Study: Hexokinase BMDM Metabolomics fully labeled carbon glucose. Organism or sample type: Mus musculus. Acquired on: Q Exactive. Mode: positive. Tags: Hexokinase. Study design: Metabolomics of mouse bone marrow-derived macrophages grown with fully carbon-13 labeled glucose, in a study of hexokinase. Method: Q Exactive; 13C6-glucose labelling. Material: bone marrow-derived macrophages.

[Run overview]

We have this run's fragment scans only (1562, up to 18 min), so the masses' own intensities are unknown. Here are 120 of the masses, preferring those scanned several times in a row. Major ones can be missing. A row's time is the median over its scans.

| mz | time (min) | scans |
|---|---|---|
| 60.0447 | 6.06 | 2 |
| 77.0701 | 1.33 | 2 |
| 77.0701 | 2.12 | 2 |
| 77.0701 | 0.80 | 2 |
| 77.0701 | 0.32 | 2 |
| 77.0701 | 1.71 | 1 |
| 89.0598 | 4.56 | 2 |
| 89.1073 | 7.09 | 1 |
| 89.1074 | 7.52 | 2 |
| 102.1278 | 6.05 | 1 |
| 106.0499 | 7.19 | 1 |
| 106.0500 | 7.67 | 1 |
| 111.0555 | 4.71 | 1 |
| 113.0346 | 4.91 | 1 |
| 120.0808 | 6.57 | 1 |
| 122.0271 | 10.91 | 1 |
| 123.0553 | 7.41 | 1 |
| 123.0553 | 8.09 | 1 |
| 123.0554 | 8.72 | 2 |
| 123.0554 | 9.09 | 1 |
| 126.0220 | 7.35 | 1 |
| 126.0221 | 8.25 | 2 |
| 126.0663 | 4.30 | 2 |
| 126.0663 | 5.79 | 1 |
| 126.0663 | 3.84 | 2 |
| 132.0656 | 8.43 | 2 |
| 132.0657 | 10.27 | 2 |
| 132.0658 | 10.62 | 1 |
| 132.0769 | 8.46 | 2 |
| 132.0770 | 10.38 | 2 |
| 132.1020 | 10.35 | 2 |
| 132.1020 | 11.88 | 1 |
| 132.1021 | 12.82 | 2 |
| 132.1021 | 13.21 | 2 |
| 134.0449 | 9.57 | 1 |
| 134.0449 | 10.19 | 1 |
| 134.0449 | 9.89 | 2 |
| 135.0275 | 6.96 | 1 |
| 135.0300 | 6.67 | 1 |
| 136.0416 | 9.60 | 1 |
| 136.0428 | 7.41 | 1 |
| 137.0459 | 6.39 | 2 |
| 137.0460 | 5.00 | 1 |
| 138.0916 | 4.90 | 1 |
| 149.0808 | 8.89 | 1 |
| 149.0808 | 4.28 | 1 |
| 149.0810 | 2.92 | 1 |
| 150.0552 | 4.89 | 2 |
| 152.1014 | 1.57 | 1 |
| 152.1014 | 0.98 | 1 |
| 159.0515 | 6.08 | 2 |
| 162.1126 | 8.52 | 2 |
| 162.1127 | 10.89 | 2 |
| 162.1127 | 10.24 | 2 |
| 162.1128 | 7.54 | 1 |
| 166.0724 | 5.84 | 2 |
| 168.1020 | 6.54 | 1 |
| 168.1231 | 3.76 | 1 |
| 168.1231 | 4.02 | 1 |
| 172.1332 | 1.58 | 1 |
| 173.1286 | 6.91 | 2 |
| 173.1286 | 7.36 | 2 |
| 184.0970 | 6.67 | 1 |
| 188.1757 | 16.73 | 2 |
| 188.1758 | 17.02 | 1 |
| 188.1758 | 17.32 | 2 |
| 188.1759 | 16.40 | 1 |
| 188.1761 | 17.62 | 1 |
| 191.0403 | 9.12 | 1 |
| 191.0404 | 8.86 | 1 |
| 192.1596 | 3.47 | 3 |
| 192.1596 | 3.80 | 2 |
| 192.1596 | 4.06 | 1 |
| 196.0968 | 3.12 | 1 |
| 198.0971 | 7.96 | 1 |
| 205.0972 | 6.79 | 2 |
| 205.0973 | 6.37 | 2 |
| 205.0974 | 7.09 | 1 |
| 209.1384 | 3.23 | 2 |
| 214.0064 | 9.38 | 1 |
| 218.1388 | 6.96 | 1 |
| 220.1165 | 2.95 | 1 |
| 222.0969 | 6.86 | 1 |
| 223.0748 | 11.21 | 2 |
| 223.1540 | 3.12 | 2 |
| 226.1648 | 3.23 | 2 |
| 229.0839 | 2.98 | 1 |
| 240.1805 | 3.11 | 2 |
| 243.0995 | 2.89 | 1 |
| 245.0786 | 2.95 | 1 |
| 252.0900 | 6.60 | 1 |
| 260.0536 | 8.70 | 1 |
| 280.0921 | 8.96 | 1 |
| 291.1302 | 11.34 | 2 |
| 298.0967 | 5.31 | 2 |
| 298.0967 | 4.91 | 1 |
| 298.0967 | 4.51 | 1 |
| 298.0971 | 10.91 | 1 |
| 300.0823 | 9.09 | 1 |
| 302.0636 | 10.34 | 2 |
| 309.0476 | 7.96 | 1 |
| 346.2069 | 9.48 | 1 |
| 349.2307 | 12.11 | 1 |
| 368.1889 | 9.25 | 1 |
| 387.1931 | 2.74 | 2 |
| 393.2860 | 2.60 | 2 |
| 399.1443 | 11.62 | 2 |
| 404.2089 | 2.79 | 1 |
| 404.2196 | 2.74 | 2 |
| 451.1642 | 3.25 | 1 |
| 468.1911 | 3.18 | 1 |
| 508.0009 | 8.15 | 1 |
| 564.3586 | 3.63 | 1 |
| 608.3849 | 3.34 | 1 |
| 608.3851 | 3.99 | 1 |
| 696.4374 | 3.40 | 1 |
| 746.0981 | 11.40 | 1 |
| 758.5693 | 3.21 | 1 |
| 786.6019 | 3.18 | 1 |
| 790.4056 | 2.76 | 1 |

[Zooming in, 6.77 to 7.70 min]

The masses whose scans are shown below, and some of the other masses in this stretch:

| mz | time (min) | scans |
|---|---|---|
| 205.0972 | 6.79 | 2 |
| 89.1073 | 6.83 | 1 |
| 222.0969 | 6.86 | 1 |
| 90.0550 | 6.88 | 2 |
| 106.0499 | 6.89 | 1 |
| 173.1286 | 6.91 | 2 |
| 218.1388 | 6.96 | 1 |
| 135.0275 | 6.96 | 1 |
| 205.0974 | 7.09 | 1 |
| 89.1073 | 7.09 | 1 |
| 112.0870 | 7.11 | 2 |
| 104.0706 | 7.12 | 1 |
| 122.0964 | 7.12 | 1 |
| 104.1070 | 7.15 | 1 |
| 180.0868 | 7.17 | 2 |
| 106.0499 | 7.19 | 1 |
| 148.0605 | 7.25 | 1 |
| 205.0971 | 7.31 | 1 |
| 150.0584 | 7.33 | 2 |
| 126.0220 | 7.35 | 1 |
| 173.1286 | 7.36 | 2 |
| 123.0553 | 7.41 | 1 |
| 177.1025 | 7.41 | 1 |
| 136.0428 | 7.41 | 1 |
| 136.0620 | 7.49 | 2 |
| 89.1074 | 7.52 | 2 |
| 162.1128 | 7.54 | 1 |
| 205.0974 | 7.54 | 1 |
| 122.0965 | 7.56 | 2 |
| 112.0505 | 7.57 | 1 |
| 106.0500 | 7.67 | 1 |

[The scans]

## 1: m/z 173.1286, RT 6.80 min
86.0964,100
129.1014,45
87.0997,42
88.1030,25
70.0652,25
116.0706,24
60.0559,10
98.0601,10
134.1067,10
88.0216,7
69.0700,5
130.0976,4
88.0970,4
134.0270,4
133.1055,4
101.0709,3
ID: Composition C8H17N2O2+; not identified further. Estimated probability 0.98.
Fragment ions:
- m/z 69.0700 C5H9+
- m/z 70.0652 C4H8N+
- m/z 86.0964 C5H12N+
- m/z 98.0601 C5H8NO+
- m/z 116.0706 C5H10NO2+
- m/z 129.1014 C6H13N2O+

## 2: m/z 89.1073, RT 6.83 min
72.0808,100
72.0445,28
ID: Tentatively Putrescine, NCCCCN or a related isomer (C4H12N2, [M+H]+). Estimated probability 0.62. Likely class: Organonitrogen compounds.
Possible structures for C4H12N2 [M+H]+ (probability):
- Putrescine, NCCCCN 46%
- not listed 54%
Fragment ions:
- m/z 72.0808 C4H10N+

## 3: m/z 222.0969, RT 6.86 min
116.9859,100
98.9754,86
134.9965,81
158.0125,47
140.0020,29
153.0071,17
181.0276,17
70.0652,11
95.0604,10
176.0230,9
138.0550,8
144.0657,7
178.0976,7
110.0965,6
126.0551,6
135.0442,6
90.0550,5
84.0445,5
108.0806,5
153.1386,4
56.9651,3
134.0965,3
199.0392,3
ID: Tentative composition C8H16NO6+. This scan alone may not settle the call. Much of the strong signal is not assigned to this ion.

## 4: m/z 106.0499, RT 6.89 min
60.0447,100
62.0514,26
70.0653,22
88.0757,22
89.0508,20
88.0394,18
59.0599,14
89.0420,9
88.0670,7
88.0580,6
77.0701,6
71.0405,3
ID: [M+H]+ of C3H7NO3, probably SERINE, NC(CO)C(=O)O. Estimated probability 0.72. Likely class: Carboxylic acids and derivatives.
Possible structures for C3H7NO3 [M+H]+ (probability):
- SERINE, NC(CO)C(=O)O 72%
- not listed 28%
Fragment ions:
- m/z 60.0447 C2H6NO+
- m/z 88.0394 C3H6NO2+

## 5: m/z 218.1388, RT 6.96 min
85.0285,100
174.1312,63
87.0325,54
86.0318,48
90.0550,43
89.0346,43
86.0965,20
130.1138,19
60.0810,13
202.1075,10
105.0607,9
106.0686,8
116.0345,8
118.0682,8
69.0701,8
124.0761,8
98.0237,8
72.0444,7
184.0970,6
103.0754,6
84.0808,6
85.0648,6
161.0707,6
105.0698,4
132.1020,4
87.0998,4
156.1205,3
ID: Composition C10H20NO4+; not identified further.

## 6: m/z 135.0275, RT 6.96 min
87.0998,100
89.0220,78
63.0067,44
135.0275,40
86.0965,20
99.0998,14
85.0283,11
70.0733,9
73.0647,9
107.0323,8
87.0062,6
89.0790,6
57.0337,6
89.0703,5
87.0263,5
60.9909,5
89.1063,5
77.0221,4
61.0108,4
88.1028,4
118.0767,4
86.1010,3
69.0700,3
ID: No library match. Formula: undetermined. Neutral losses: CH2O2 to 89.0220. Low-mass fragments fit 85.0283 C4H5O2+, 57.0337 C3H5O+.

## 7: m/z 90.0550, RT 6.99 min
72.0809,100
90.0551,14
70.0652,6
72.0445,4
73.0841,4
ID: Composition C3H8NO2+; not identified further. Much of the strong signal is not assigned to this ion.

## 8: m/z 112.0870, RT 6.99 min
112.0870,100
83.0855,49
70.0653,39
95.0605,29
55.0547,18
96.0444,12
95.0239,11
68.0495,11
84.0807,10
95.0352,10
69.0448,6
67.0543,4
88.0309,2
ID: C5H10N3+; most likely C5H9N3 as [M+H]+. No structure assigned. Estimated probability 0.94.
Possible structures for C5H9N3 [M+H]+ (probability):
- 2,5-dihydropyrrole-1-carboximidamide, N=C(N)N1CC=CC1 23%
- 5-imino-3,4-dihydro-2H-pyridin-6-amine, N=C1CCCN=C1N 13%
- 6-methyl-4,5-dihydropyrimidin-2-amine, CC1=NC(N)=NCC1 7%
- not listed 57%
Fragment ions:
- m/z 55.0547 C4H7+
- m/z 68.0495 C4H6N+
- m/z 69.0448 C3H5N2+
- m/z 70.0653 C4H8N+
- m/z 95.0605 C5H7N2+
- m/z 112.0870 C5H10N3+ (precursor)

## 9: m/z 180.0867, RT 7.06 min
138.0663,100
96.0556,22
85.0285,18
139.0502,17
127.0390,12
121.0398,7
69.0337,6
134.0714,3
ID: Composition C6H14NO5+; not identified further. Much of the strong signal is not assigned to this ion.

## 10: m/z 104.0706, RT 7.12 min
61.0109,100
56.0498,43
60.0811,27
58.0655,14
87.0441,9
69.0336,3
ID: C4H10NO2+; most likely C4H9NO2 as [M+H]+. No structure assigned.

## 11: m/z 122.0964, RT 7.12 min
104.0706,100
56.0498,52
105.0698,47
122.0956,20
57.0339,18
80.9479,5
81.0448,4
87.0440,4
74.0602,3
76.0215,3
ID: Composition C8H12N+; not identified further.

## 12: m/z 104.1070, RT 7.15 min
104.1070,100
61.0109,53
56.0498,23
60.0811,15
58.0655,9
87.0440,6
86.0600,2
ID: Composition C5H14NO+; not identified further.

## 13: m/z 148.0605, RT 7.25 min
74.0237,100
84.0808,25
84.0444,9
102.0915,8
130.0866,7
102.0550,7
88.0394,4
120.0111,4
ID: C5H10NO4+; most likely C5H9NO4 as [M+H]+. No structure assigned. Estimated probability 0.97. Likely class: Carboxylic acids and derivatives.
Possible structures for C5H9NO4 [M+H]+ (probability):
- threo-beta-Methylaspartic acid, CC(C(=O)O)C(N)C(=O)O 48%
- 5-Hydroxy-4-oxo-norvaline, NC(CC(=O)CO)C(=O)O 22%
- 2-amino-4-hydroxy-3-oxopentanoic acid, CC(O)C(=O)C(N)C(=O)O 11%
- COC(=O)CC(N)C(=O)O 10%
- not listed 9%
Fragment ions:
- m/z 74.0237 C2H4NO2+
- m/z 84.0444 C4H6NO+
- m/z 88.0394 C3H6NO2+
- m/z 102.0550 C4H8NO2+

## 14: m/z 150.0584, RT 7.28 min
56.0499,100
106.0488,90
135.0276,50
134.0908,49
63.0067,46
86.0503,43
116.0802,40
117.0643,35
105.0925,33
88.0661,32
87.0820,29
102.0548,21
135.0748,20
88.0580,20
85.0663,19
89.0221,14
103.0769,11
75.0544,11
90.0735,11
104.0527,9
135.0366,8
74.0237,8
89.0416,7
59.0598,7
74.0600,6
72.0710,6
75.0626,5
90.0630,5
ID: [M+H]+ of C5H11NO2S; best candidate, uncertain: Methionine, CSCCC(N)C(=O)O. Much of the strong signal is not assigned to this ion.

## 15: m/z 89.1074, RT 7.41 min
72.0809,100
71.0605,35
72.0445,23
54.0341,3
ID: C4H13N2+; most likely C4H12N2 as [M+H]+. No structure assigned. Estimated probability 0.97. Likely class: Organonitrogen compounds.
Possible structures for C4H12N2 [M+H]+ (probability):
- Putrescine, NCCCCN 28%
- N'-methylpropane-1,3-diamine, CNCCCN 4%
- 1,1-Dimethylethylenediamine, CN(C)CCN 3%
- not listed 65%
Fragment ions:
- m/z 72.0809 C4H10N+

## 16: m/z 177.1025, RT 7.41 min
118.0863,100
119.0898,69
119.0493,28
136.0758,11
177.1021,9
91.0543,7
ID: Tentative composition C10H13N2O+. This spectrum alone may not be enough to confirm it. Much of the strong signal is not assigned to this ion.

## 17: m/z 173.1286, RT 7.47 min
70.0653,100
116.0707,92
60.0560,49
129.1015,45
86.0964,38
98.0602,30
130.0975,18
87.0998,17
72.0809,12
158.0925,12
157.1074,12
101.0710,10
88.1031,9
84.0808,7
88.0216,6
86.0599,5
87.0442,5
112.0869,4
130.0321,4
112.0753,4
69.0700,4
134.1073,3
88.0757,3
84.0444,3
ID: Composition C8H17N2O2+; not identified further. Estimated probability 0.98.
Fragment ions:
- m/z 70.0653 C4H8N+
- m/z 72.0809 C4H10N+
- m/z 84.0808 C5H10N+
- m/z 86.0599 C4H8NO+
- m/z 86.0964 C5H12N+
- m/z 87.0442 C4H7O2+
- m/z 98.0602 C5H8NO+
- m/z 101.0710 C4H9N2O+
- m/z 112.0753 C6H10NO+
- m/z 116.0707 C5H10NO2+
- m/z 129.1015 C6H13N2O+

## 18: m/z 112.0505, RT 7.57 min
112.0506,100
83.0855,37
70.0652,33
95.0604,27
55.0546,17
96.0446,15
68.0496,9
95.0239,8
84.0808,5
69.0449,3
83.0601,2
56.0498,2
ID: C4H6N3O+; most likely C4H5N3O as [M+H]+. No structure assigned.

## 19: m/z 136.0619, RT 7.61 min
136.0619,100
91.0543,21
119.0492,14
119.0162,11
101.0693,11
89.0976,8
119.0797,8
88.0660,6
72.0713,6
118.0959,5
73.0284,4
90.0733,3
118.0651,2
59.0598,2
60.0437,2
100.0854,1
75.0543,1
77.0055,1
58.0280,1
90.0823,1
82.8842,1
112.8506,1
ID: Composition C5H6N5+; not identified further. This scan alone may not settle the call.

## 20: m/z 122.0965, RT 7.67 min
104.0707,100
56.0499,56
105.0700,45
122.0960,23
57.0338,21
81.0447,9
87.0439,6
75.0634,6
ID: Composition C8H12N+; not identified further.

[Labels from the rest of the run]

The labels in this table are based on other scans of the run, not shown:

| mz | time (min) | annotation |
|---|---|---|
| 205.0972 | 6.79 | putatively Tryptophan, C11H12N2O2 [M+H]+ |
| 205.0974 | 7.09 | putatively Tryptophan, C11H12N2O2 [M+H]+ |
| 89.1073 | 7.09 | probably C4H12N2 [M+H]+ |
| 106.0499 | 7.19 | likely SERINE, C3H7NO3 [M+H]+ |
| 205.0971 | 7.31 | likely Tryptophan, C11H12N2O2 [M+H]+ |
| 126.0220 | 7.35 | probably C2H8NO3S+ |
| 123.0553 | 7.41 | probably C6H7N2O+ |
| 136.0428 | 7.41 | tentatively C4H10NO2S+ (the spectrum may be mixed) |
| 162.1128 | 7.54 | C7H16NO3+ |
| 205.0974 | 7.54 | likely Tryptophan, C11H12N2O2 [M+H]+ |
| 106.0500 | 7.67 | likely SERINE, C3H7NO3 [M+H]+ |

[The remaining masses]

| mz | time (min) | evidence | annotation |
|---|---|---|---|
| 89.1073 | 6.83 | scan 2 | tentatively Putrescine or an isomer, C4H12N2 [M+H]+ |
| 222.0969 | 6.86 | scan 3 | tentatively C8H16NO6+ (the spectrum may be mixed) |
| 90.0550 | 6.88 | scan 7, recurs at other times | probably C3H8NO2+ (the spectrum may be mixed) (perhaps background, or a peak's tail) |
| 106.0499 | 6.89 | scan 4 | likely SERINE, C3H7NO3 [M+H]+ |
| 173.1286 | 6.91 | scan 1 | C8H17N2O2+ |
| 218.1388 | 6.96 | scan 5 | probably C10H20NO4+ |
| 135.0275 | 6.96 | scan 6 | not assigned |
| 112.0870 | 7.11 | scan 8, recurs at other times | probably C5H9N3 [M+H]+ (perhaps background, or a peak's tail) |
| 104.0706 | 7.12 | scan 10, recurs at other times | probably C4H9NO2 [M+H]+ (perhaps background, or a peak's tail) |
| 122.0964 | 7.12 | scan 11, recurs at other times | probably C8H12N+ (perhaps background, or a peak's tail) |
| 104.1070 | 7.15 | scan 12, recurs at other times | probably C5H14NO+ (perhaps background, or a peak's tail) |
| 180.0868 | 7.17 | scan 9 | probably C6H14NO5+ (the spectrum may be mixed) |
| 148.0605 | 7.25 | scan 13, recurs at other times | probably C5H9NO4 [M+H]+ (perhaps background, or a peak's tail) |
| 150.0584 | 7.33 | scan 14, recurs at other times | tentatively Methionine, C5H11NO2S [M+H]+ (the spectrum may be mixed) (perhaps background, or a peak's tail) |
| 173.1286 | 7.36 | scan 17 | C8H17N2O2+ |
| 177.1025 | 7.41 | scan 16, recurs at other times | tentatively C10H13N2O+ (the spectrum may be mixed) (perhaps background, or a peak's tail) |
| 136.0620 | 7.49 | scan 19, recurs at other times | probably C5H6N5+ (perhaps background, or a peak's tail) |
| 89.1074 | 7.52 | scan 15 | probably C4H12N2 [M+H]+ |
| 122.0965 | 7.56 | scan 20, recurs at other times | probably C8H12N+ (perhaps background, or a peak's tail) |
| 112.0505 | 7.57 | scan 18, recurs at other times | probably C4H5N3O [M+H]+ (perhaps background, or a peak's tail) |